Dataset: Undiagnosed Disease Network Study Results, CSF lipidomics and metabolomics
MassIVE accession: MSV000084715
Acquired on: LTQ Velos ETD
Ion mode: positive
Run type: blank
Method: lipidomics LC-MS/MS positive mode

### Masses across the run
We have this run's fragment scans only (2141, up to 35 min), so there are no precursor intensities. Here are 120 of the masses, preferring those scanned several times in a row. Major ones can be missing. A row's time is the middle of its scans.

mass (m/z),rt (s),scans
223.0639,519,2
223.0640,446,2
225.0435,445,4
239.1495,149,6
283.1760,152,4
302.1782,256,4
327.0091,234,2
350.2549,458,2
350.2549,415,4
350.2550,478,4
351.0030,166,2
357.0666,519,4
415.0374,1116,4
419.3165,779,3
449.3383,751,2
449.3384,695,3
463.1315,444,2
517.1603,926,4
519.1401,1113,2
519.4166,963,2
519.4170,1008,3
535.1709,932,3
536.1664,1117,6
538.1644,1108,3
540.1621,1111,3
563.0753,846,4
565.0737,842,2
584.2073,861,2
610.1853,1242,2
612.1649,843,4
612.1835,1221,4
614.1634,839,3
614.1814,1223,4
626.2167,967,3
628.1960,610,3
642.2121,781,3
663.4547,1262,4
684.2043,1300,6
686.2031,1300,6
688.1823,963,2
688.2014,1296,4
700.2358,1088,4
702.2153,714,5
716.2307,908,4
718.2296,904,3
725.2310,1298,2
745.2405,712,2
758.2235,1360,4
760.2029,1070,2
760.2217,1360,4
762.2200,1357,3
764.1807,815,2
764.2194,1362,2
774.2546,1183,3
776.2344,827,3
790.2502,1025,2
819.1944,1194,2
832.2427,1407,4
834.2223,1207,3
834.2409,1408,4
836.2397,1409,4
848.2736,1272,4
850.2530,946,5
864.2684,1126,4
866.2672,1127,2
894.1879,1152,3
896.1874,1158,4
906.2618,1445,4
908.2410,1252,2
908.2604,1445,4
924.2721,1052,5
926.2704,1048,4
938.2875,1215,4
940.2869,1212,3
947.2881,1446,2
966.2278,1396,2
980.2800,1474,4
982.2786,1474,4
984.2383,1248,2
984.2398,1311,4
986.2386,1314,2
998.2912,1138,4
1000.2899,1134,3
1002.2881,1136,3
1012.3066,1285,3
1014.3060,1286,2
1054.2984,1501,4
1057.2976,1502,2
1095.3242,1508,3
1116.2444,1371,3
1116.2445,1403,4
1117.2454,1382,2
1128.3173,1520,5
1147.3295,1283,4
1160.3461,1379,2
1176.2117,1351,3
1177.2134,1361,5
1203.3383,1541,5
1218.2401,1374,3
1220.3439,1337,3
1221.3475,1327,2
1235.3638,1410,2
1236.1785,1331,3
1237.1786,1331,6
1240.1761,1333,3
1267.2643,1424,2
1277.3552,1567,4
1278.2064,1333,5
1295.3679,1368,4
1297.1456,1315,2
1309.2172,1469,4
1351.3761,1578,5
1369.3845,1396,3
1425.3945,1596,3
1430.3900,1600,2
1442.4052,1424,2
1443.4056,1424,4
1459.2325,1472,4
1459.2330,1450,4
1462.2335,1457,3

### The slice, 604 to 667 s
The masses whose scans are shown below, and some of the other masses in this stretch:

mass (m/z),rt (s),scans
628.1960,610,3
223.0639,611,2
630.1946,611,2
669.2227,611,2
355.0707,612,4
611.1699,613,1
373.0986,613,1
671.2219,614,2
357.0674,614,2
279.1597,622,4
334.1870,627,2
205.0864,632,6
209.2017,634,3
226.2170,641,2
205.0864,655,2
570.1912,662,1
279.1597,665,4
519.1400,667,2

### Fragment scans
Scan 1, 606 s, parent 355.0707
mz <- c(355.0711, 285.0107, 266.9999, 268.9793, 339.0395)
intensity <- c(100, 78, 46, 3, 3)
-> Reads as siloxane background ion. (p = 0.95)

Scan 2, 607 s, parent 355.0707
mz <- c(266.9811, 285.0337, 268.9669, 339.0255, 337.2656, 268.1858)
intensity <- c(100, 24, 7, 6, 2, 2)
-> Reads as siloxane background ion. This scan alone may not settle the call. (p = 0.93)

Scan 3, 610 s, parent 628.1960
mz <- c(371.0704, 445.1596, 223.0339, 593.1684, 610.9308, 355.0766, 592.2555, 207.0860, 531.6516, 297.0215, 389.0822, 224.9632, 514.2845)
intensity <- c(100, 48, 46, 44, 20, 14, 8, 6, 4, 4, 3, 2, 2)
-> Ranked ion formulas (unconfirmed): C29H35NNaO13+ 0.10. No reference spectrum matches.

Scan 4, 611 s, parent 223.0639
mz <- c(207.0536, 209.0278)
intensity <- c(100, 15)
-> Reads as siloxane background ion. This scan alone may not settle the call. (p = 0.93)

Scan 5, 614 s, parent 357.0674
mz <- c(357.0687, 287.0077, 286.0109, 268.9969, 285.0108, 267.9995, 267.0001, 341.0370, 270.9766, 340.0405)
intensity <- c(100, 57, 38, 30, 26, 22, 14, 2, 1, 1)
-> Ranked ion formulas (unconfirmed): C13H17N4O4S2+ 0.32. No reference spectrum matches.

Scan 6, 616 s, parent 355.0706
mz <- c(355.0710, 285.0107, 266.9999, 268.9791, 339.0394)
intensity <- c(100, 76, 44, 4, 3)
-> Reads as siloxane background ion. (p = 0.95)

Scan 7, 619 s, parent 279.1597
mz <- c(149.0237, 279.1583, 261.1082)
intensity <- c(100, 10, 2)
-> Ion C16H23O4+, likely [M+H]+ of C16H22O4; structure open. (p = 0.74). Class: Benzene and substituted derivatives.
Chance of each structure for C16H22O4 [M+H]+:
Diisobutyl phthalate, CC(C)COC(=O)c1ccccc1C(=O)OCC(C)C, p=0.15
Octyl hydrogen phthalate, CCCCCCCCOC(=O)c1ccccc1C(=O)O, p=0.06
Dibutyl phthalate, CCCCOC(=O)c1ccccc1C(=O)OCCCC, p=0.06
not listed, p=0.73
Fragment ions:
149.0237 C8H5O3+
279.1583 C16H23O4+ precursor

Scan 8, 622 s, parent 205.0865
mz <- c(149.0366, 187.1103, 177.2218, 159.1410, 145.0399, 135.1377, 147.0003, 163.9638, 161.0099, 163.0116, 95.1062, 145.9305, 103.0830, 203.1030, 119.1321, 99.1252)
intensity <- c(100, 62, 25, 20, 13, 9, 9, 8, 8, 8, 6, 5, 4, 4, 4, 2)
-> Best ion formula, uncertain: C12H13O3+. This scan alone may not settle the call. Some main peaks are unassigned, so the spectrum may be mixed.

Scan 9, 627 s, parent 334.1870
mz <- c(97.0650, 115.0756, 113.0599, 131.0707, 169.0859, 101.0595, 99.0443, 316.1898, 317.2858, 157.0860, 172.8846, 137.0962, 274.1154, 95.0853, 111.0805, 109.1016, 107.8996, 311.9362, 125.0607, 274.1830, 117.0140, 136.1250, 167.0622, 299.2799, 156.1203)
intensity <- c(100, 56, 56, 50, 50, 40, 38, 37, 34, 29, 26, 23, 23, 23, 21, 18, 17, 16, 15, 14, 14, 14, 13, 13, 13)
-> Best ion formula, uncertain: C15H28NO7+. This spectrum alone may not be enough to confirm it. (p = 0.67).
Fragment ions:
95.0853 C7H11+
97.0650 C6H9O+
99.0443 C5H7O2+
101.0595 C5H9O2+
109.1016 C8H13+
111.0805 C7H11O+
113.0599 C6H9O2+
115.0756 C6H11O2+
125.0607 C7H9O2+
131.0707 C6H11O3+
137.0962 C9H13O+
157.0860 C8H13O3+
169.0859 C9H13O3+

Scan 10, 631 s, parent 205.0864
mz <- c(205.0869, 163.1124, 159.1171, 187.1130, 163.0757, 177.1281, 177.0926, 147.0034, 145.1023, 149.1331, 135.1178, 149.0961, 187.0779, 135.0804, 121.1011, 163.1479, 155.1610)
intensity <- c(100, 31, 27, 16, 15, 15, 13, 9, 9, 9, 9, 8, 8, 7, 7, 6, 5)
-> Best ion formula, uncertain: C12H13O3+. This scan alone may not settle the call.

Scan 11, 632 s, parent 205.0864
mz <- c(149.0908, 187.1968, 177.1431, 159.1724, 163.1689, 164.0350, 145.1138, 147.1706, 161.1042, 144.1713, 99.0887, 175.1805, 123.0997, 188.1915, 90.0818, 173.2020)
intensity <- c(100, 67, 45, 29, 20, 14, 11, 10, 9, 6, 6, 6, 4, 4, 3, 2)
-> Best ion formula, uncertain: C12H13O3+. This scan alone may not settle the call. Some main peaks are unassigned, so the spectrum may be mixed.

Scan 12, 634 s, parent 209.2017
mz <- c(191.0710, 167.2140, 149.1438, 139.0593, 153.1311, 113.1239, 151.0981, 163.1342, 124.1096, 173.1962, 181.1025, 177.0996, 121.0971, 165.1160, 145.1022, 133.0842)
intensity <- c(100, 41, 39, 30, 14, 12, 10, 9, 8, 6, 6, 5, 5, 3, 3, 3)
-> Reads as siloxane background ion. This scan alone may not settle the call. (p = 0.93)

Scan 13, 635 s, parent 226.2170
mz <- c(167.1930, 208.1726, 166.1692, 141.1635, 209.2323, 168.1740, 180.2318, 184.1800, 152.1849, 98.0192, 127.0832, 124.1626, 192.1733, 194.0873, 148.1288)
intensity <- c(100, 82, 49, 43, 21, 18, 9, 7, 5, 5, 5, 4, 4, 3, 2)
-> Low-mass fragments fit 168.1740 C11H22N+, 141.1635 C10H21+. No formula scored well. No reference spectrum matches.

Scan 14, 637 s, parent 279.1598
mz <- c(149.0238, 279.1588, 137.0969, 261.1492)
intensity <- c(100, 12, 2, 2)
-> [M+H]+ of C16H22O4; probably Dibutyl phthalate, CCCCOC(=O)c1ccccc1C(=O)OCCCC or a near isomer. (p = 0.77). Class: Benzene and substituted derivatives.
Fragment ions:
149.0238 C8H5O3+
279.1588 C16H23O4+ precursor

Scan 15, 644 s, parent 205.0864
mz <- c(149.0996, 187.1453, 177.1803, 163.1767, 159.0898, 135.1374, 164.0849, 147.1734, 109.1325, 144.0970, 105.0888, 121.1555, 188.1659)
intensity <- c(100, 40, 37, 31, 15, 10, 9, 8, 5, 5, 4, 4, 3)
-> Best ion formula, uncertain: C12H13O3+. This scan alone may not settle the call. Some main peaks are unassigned, so the spectrum may be mixed.

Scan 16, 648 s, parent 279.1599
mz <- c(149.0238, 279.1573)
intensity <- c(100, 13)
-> Ion C16H23O4+, likely [M+H]+ of C16H22O4; structure open. (p = 0.85). Class: Benzene and substituted derivatives.
Chance of each structure for C16H22O4 [M+H]+:
Diisobutyl phthalate, CC(C)COC(=O)c1ccccc1C(=O)OCC(C)C, p=0.18
Octyl hydrogen phthalate, CCCCCCCCOC(=O)c1ccccc1C(=O)O, p=0.05
Dibutyl phthalate, CCCCOC(=O)c1ccccc1C(=O)OCCCC, p=0.05
not listed, p=0.72
Fragment ions:
149.0238 C8H5O3+
279.1573 C16H23O4+ precursor

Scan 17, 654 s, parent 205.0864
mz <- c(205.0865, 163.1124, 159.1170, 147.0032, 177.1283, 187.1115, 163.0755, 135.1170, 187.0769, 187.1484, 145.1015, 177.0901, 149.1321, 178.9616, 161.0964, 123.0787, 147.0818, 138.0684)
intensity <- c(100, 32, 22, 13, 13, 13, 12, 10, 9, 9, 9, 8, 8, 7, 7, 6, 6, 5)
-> Best ion formula, uncertain: C12H13O3+. This scan alone may not settle the call.

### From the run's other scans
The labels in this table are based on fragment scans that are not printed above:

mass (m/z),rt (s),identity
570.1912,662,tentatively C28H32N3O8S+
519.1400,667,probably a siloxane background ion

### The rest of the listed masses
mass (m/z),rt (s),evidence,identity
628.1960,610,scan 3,not assigned
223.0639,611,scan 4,probably a siloxane background ion
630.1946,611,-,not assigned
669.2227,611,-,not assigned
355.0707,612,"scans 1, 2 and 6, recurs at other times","probably a siloxane background ion (perhaps background, or a peak's tail)"
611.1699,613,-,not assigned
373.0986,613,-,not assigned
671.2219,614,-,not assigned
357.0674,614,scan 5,not assigned
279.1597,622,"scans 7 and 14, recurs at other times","likely Dibutyl phthalate or an isomer, C16H22O4 [M+H]+, usually a lab contaminant (perhaps background, or a peak's tail)"
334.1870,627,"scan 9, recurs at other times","tentatively C15H28NO7+ (perhaps background, or a peak's tail)"
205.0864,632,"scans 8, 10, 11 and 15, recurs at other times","tentatively C12H13O3+ (the spectrum may be mixed) (perhaps background, or a peak's tail)"
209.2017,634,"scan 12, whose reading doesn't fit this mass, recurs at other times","not assigned (perhaps background, or a peak's tail)"
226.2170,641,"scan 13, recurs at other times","not assigned (perhaps background, or a peak's tail)"
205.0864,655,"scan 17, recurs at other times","tentatively C12H13O3+ (perhaps background, or a peak's tail)"
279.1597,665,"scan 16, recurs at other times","probably C16H22O4 [M+H]+ (perhaps background, or a peak's tail)"